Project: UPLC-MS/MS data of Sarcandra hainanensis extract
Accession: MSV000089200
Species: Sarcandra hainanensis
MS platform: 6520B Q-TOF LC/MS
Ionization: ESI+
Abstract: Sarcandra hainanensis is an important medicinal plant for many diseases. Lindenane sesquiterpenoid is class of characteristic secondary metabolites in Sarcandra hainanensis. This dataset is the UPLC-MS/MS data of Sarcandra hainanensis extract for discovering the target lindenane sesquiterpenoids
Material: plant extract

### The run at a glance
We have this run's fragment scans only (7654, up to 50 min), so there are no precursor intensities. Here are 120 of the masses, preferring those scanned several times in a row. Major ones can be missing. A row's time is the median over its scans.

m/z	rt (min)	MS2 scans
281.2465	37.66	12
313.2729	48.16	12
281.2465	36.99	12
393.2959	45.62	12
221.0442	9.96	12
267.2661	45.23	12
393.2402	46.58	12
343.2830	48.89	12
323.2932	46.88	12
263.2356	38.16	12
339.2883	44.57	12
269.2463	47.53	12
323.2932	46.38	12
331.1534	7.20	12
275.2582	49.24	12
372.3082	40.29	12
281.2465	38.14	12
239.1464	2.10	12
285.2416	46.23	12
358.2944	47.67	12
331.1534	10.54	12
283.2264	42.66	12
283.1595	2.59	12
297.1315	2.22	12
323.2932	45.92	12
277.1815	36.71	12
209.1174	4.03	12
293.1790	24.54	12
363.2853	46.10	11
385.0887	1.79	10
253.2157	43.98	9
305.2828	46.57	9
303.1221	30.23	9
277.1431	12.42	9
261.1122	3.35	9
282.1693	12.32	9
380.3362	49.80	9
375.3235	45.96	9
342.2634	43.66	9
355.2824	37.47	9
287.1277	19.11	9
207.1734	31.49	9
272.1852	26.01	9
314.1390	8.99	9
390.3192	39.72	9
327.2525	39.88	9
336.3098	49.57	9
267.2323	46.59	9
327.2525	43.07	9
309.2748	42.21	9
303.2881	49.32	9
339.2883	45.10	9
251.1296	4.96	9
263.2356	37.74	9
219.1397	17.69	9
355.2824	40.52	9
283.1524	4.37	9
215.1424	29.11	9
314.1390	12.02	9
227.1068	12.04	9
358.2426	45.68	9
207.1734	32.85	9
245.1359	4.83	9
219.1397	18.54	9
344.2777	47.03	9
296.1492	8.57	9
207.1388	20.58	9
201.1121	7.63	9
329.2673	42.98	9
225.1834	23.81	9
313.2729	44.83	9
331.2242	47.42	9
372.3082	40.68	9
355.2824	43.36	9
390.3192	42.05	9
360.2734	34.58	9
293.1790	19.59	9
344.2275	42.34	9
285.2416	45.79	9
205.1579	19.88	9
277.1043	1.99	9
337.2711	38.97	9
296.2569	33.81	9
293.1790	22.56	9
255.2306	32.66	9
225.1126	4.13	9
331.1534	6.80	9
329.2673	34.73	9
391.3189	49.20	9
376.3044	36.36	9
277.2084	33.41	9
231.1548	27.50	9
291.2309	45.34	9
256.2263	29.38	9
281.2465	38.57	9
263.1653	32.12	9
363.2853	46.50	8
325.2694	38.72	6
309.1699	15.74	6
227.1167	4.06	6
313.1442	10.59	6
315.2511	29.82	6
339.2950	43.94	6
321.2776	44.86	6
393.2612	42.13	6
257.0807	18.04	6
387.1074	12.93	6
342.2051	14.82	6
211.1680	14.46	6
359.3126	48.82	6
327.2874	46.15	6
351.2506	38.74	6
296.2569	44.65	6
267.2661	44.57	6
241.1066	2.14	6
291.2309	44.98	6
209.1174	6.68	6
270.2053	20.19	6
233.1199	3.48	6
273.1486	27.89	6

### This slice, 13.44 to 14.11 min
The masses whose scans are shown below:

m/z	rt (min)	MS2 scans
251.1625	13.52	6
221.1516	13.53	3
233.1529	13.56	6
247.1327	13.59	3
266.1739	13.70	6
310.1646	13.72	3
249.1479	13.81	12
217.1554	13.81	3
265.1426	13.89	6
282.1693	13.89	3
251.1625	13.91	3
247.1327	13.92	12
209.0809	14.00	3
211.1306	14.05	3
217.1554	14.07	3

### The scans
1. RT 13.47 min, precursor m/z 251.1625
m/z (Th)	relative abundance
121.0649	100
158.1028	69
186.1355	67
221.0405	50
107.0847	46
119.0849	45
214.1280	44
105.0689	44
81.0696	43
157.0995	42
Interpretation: Ion formula C15H23O3+; adduct and structure open.

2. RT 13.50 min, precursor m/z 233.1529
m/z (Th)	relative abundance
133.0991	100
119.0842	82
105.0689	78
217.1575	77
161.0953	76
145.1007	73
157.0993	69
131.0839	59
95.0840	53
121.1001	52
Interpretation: Ion formula C15H21O2+; adduct and structure open.
Peaks:
  95.0840 C7H11+
  105.0689 C8H9+
  119.0842 C9H11+
  157.0993 C12H13+
  161.0953 C11H13O+

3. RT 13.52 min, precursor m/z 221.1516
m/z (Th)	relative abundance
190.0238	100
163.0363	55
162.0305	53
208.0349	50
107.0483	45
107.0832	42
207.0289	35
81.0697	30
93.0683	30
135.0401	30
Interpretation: Ion formula C14H21O2+; adduct and structure open. A better scan would help confirm this. Much of the strong signal is not assigned to this ion.

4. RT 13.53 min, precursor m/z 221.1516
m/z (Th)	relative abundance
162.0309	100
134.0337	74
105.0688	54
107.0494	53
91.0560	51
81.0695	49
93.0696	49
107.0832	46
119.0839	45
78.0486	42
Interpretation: Ion formula C14H21O2+; adduct and structure open. A better scan would help confirm this. Much of the strong signal is not assigned to this ion.

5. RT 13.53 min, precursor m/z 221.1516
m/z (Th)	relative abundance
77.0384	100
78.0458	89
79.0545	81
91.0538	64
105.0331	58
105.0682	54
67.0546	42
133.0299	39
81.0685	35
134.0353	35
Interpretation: Ion formula C14H21O2+; adduct and structure open.
Peaks:
  67.0546 C5H7+
  77.0384 C6H5+
  79.0545 C6H7+
  81.0685 C6H9+
  91.0538 C7H7+
  105.0331 C7H5O+
  105.0682 C8H9+

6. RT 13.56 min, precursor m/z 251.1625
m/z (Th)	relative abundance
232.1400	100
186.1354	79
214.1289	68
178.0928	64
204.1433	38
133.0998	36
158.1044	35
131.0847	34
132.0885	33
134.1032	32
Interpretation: Tentative composition C15H23O3+. Much of the strong signal is not assigned to this ion.

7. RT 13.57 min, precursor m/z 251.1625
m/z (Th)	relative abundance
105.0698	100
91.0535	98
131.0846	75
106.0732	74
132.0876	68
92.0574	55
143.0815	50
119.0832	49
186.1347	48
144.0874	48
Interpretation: Ion formula C15H23O3+; adduct and structure open. Much of the strong signal is not assigned to this ion.

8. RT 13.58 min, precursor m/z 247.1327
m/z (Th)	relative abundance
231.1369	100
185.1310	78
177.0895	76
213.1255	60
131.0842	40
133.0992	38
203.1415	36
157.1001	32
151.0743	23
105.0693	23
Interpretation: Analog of parthenolide (C=C1C(=O)OC2C1CCC(C)=CCCC1(C)OC21); mass difference -2.0157, -H2. Formula C15H18O3, [M+H]+. The formula is firmer than the structure.
Peaks:
  105.0693 C8H9+
  151.0743 C9H11O2+
  157.1001 C12H13+
  185.1310 C14H17+
  203.1415 C14H19O+

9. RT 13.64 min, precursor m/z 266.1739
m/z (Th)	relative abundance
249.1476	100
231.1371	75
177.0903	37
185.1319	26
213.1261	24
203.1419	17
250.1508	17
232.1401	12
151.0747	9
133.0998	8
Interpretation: Ion C15H24NO3+, likely [M+NH4]+ of C15H20O3; structure open. Class: Prenol lipids.
Peaks:
  151.0747 C9H11O2+
  177.0903 C11H13O2+
  185.1319 C14H17+
  203.1419 C14H19O+
  213.1261 C15H17O+
  231.1371 C15H19O2+
  249.1476 C15H21O3+

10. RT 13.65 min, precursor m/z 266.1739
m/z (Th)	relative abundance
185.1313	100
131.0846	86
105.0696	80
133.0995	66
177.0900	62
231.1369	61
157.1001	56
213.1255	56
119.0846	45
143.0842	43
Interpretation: Ion C15H24NO3+, likely [M+NH4]+ of C15H20O3; structure open.
Peaks:
  105.0696 C8H9+
  119.0846 C9H11+
  143.0842 C11H11+
  157.1001 C12H13+
  177.0900 C11H13O2+
  185.1313 C14H17+
  213.1255 C15H17O+
  231.1369 C15H19O2+
Ranked candidates for C15H20O3 [M+NH4]+:
  parthenolide, C=C1C(=O)OC2C1CCC(C)=CCCC1(C)OC21: 0.48
  none of these: 0.52

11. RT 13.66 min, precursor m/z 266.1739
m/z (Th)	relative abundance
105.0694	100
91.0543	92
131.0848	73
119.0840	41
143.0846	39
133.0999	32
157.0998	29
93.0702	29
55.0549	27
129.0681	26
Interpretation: Ion C15H24NO3+, likely [M+NH4]+ of C15H20O3; structure open.
Peaks:
  55.0549 C4H7+
  91.0543 C7H7+
  93.0702 C7H9+
  105.0694 C8H9+
  119.0840 C9H11+
  143.0846 C11H11+
  157.0998 C12H13+

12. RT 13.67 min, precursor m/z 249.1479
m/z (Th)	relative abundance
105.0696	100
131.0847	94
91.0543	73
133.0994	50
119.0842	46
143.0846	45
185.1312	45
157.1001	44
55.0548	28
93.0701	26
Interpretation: Ion formula C15H21O3+; adduct and structure open. Class: Prenol lipids.
Peaks:
  55.0548 C4H7+
  91.0543 C7H7+
  93.0701 C7H9+
  105.0696 C8H9+
  119.0842 C9H11+
  143.0846 C11H11+
  157.1001 C12H13+
  185.1312 C14H17+

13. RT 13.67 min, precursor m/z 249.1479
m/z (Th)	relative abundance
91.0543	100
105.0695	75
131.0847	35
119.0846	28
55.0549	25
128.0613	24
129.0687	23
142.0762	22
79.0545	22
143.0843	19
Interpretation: Ion formula C15H21O3+; adduct and structure open.
Peaks:
  55.0549 C4H7+
  79.0545 C6H7+
  91.0543 C7H7+
  105.0695 C8H9+
  119.0846 C9H11+
  143.0843 C11H11+

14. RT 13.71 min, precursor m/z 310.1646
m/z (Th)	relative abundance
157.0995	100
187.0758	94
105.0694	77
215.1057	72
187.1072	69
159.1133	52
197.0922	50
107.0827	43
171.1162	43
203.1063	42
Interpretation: Ion formula C16H24NO5+; adduct and structure open.
Peaks:
  105.0694 C8H9+
  157.0995 C12H13+
  171.1162 C13H15+
  203.1063 C13H15O2+
  215.1057 C14H15O2+

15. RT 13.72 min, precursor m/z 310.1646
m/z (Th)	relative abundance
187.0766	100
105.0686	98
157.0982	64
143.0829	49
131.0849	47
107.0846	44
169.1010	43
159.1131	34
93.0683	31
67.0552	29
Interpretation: Ion formula C16H24NO5+; adduct and structure open. A better scan would help confirm this.
Peaks:
  67.0552 C5H7+
  93.0683 C7H9+
  105.0686 C8H9+
  107.0846 C8H11+
  169.1010 C13H13+

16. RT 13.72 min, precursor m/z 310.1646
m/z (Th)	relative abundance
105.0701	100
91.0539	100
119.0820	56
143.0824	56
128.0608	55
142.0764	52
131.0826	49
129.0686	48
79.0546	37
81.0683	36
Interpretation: Tentative composition C16H24NO5+.
Peaks:
  79.0546 C6H7+
  81.0683 C6H9+
  91.0539 C7H7+
  105.0701 C8H9+

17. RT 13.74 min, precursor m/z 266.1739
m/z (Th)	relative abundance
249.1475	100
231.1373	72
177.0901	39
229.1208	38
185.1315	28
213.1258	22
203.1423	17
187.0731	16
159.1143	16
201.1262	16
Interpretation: Ion C15H24NO3+, likely [M+NH4]+ of C15H20O3; structure open.
Peaks:
  177.0901 C11H13O2+
  185.1315 C14H17+
  201.1262 C14H17O+
  203.1423 C14H19O+
  213.1258 C15H17O+
  231.1373 C15H19O2+
  249.1475 C15H21O3+

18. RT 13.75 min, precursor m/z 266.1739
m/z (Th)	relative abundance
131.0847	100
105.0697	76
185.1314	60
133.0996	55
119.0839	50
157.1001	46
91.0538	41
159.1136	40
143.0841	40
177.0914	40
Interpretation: Ion C15H24NO3+, likely [M+NH4]+ of C15H20O3; structure open. Class: Prenol lipids.
Peaks:
  91.0538 C7H7+
  105.0697 C8H9+
  119.0839 C9H11+
  143.0841 C11H11+
  157.1001 C12H13+
  177.0914 C11H13O2+
  185.1314 C14H17+

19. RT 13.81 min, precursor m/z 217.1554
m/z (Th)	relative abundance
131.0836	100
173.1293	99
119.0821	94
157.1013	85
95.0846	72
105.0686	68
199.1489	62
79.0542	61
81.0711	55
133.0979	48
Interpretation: Ion formula C15H21O+; adduct and structure open. A better scan would help confirm this. Much of the strong signal is not assigned to this ion.

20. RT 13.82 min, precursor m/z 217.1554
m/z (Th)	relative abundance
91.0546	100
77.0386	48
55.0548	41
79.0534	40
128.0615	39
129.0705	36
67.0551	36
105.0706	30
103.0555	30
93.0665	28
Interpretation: Ion formula C15H21O+; adduct and structure open. A better scan would help confirm this.
Peaks:
  55.0548 C4H7+
  67.0551 C5H7+
  77.0386 C6H5+
  79.0534 C6H7+
  91.0546 C7H7+
  105.0706 C8H9+

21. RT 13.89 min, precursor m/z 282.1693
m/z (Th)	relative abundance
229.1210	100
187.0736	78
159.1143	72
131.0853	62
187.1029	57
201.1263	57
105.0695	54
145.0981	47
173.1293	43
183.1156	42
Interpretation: Ion C15H24NO4+, likely [M+NH4]+ of C15H20O4; structure open.
Peaks:
  105.0695 C8H9+
  183.1156 C14H15+
  187.0736 C12H11O2+
  201.1263 C14H17O+
  229.1210 C15H17O2+

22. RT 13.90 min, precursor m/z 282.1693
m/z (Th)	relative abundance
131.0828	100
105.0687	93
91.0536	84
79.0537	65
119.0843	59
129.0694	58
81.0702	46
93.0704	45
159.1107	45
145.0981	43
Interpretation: Ion C15H24NO4+, likely [M+NH4]+ of C15H20O4; structure open. Class: Prenol lipids.
Peaks:
  79.0537 C6H7+
  81.0702 C6H9+
  91.0536 C7H7+
  93.0704 C7H9+
  105.0687 C8H9+
  119.0843 C9H11+

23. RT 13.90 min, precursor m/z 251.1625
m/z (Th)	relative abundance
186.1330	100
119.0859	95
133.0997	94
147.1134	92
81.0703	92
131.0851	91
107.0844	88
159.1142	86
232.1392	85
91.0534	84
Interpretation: Ion formula C15H23O3+; adduct and structure open.
Peaks:
  81.0703 C6H9+
  91.0534 C7H7+
  107.0844 C8H11+
  119.0859 C9H11+
Ranked candidates for C15H22O3 [M+H]+:
  Carabrone, C=C1C(=O)OC2CC3(C)C(CCC(C)O)C3CC12: 0.15
  none of these: 0.85

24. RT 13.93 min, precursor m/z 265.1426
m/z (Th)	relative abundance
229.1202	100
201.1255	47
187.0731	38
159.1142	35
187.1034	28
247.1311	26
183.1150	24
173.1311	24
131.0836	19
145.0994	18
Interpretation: Ion formula C15H21O4+; adduct and structure open. Class: Prenol lipids.
Peaks:
  173.1311 C13H17+
  183.1150 C14H15+
  187.0731 C12H11O2+
  201.1255 C14H17O+
  229.1202 C15H17O2+
  247.1311 C15H19O3+
Ranked candidates for C15H20O4 [M+H]+:
  CC1=C2CC3C(C)(O)C4CC4C3(C)CC2(O)OC1=O: 0.06
  Burrodin, C=C1C(=O)OC2CC(C)C3C(O)CC(=O)C3(C)CC12: 0.05
  CC1=C2CC3(C)C(C)CCC4OC43CC2(O)OC1=O: 0.05
  CC1=CCC(O)C2CC3(O)OC(=O)C(C)=C3CC12C: 0.03
  none of these: 0.81

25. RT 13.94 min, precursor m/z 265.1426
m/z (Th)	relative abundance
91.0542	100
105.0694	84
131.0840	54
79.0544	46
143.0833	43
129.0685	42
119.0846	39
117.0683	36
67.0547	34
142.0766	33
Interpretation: Ion C15H21O4+, likely [M+H]+ of C15H20O4; structure open. Class: Prenol lipids.
Peaks:
  67.0547 C5H7+
  79.0544 C6H7+
  91.0542 C7H7+
  105.0694 C8H9+
  117.0683 C9H9+
  119.0846 C9H11+
  143.0833 C11H11+
Ranked candidates for C15H20O4 [M+H]+:
  C=C1C(=O)OCC1CC=C(C)CC1CC(C)C(=O)O1: 0.28
  none of these: 0.72

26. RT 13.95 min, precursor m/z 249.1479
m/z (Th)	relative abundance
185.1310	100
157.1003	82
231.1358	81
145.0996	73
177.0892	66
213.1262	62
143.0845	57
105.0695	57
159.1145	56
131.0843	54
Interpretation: Ion C15H21O3+, likely [M+H]+ of C15H20O3; structure open.
Peaks:
  105.0695 C8H9+
  143.0845 C11H11+
  157.1003 C12H13+
  159.1145 C12H15+
  177.0892 C11H13O2+
  185.1310 C14H17+
  213.1262 C15H17O+
  231.1358 C15H19O2+

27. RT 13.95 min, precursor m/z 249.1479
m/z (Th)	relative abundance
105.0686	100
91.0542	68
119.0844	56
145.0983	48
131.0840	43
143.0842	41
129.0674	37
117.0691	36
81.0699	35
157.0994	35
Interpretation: Ion C15H21O3+, likely [M+H]+ of C15H20O3; structure open. Class: Prenol lipids.
Peaks:
  81.0699 C6H9+
  91.0542 C7H7+
  105.0686 C8H9+
  117.0691 C9H9+
  119.0844 C9H11+
  143.0842 C11H11+
  157.0994 C12H13+

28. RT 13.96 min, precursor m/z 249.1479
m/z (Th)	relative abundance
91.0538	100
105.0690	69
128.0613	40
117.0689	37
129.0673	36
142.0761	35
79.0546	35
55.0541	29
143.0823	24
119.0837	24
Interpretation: Ion C15H21O3+, likely [M+H]+ of C15H20O3; structure open. Class: Prenol lipids.
Peaks:
  55.0541 C4H7+
  79.0546 C6H7+
  91.0538 C7H7+
  105.0690 C8H9+
  117.0689 C9H9+
  119.0837 C9H11+

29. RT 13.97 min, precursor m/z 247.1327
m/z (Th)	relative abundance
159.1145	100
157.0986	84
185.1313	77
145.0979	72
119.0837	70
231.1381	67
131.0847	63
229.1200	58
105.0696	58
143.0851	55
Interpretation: Ion formula C15H19O3+; adduct and structure open. Class: Prenol lipids.
Peaks:
  105.0696 C8H9+
  119.0837 C9H11+
  143.0851 C11H11+
  159.1145 C12H15+
  185.1313 C14H17+
  229.1200 C15H17O2+

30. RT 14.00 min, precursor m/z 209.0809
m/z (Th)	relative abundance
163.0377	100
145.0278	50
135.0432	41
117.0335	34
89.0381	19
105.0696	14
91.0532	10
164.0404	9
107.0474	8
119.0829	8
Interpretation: [M+H]+ of C11H12O4. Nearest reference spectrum Ethyl caffeate, CCOC(=O)C=Cc1ccc(O)c(O)c1; the fit is partial, so an isomer is as likely. (Phenylpropanoids and polyketides / Cinnamic acids and derivatives).
Peaks:
  89.0381 C7H5+
  107.0474 C7H7O+
  117.0335 C8H5O+
  135.0432 C8H7O2+
  145.0278 C9H5O2+
  163.0377 C9H7O3+

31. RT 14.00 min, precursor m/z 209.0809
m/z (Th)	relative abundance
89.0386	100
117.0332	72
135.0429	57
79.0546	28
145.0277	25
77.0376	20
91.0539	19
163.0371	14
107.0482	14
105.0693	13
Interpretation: Formula C11H12O4, ion [M+H]+. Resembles Ethyl caffeate (CCOC(=O)C=Cc1ccc(O)c(O)c1) but not peak for peak; possibly an isomer. Class: Phenylpropanoids and polyketides > Cinnamic acids and derivatives.
Peaks:
  77.0376 C6H5+
  79.0546 C6H7+
  89.0386 C7H5+
  91.0539 C7H7+
  107.0482 C7H7O+
  117.0332 C8H5O+
  135.0429 C8H7O2+
  145.0277 C9H5O2+
  163.0371 C9H7O3+

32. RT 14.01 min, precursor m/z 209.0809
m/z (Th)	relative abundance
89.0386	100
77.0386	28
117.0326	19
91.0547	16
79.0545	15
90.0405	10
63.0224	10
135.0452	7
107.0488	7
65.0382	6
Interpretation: Tentative: Ethyl caffeate (C11H12O4, [M+H]+), CCOC(=O)C=Cc1ccc(O)c(O)c1, or a close isomer.
Peaks:
  77.0386 C6H5+
  79.0545 C6H7+
  89.0386 C7H5+
  107.0488 C7H7O+
  117.0326 C8H5O+

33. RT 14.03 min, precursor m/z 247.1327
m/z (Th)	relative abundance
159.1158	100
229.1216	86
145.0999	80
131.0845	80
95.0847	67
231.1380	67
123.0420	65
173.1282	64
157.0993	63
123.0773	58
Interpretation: Ion formula C15H19O3+; adduct and structure open. Class: Prenol lipids.
Peaks:
  95.0847 C7H11+
  123.0420 C7H7O2+
  157.0993 C12H13+
  159.1158 C12H15+
  229.1216 C15H17O2+

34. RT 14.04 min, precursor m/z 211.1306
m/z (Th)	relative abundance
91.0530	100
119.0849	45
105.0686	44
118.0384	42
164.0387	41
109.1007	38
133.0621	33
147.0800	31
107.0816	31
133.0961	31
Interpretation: Ion formula C12H19O3+; adduct and structure open.
Peaks:
  91.0530 C7H7+
  105.0686 C8H9+
  109.1007 C8H13+
  119.0849 C9H11+
  147.0800 C10H11O+
Ranked candidates for C12H18O3 [M+H]+:
  Jasmonic acid, CCC=CCC1C(=O)CCC1CC(=O)O: 0.12
  none of these: 0.88

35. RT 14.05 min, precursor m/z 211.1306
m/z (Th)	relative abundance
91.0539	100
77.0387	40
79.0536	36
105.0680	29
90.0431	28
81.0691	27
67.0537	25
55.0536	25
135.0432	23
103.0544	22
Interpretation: Ion C12H19O3+, likely [M+H]+ of C12H18O3; structure open.
Peaks:
  55.0536 C4H7+
  67.0537 C5H7+
  77.0387 C6H5+
  79.0536 C6H7+
  81.0691 C6H9+
  91.0539 C7H7+
  103.0544 C8H7+
  105.0680 C8H9+

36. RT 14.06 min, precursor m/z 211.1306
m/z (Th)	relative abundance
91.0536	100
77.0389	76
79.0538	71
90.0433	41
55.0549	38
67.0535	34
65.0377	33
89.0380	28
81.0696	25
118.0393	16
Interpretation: Ion C12H19O3+, likely [M+H]+ of C12H18O3; structure open.
Peaks:
  55.0549 C4H7+
  65.0377 C5H5+
  67.0535 C5H7+
  77.0389 C6H5+
  79.0538 C6H7+
  81.0696 C6H9+
  89.0380 C7H5+
  91.0536 C7H7+

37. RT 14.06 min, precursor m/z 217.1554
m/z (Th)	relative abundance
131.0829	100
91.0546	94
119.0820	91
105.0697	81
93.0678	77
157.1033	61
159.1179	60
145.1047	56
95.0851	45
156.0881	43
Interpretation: Ion formula C15H21O+; adduct and structure open. A better scan would help confirm this. Much of the strong signal is not assigned to this ion.

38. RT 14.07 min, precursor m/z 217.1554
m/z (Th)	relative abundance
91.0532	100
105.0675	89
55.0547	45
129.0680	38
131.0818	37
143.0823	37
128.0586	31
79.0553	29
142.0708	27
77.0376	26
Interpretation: Ion formula C15H21O+; adduct and structure open. Much of the strong signal is not assigned to this ion.

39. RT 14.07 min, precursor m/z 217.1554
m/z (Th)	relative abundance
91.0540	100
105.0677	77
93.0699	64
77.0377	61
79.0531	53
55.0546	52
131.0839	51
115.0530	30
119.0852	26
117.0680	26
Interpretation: Ion formula C15H21O+; adduct and structure open. A better scan would help confirm this.
Peaks:
  55.0546 C4H7+
  77.0377 C6H5+
  79.0531 C6H7+
  91.0540 C7H7+
  93.0699 C7H9+
  115.0530 C9H7+
  117.0680 C9H9+
  119.0852 C9H11+

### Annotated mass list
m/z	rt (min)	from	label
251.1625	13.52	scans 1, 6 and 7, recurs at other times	probably C15H23O3+ (perhaps background, or a peak's tail)
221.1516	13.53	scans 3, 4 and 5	probably C14H21O2+ (the spectrum may be mixed)
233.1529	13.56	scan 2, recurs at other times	C15H21O2+ (perhaps background, or a peak's tail)
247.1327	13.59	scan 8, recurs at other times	probably C15H18O3 [M+H]+ (perhaps background, or a peak's tail)
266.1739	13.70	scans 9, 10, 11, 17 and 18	probably C15H20O3 [M+NH4]+
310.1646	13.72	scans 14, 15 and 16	C16H24NO5+
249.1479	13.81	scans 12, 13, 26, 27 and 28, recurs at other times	probably C15H20O3 [M+H]+ (perhaps background, or a peak's tail)
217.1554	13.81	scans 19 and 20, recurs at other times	probably C15H21O+ (the spectrum may be mixed) (perhaps background, or a peak's tail)
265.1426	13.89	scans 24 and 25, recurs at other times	probably C15H20O4 [M+H]+ (perhaps background, or a peak's tail)
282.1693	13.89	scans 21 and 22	probably C15H20O4 [M+NH4]+
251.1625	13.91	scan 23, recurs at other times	C15H23O3+ (perhaps background, or a peak's tail)
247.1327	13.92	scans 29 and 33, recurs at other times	C15H19O3+ (perhaps background, or a peak's tail)
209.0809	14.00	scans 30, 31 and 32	tentatively Ethyl caffeate or an isomer, C11H12O4 [M+H]+
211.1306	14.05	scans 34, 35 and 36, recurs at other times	probably C12H18O3 [M+H]+ (perhaps background, or a peak's tail)
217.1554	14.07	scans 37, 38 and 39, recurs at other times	probably C15H21O+ (the spectrum may be mixed) (perhaps background, or a peak's tail)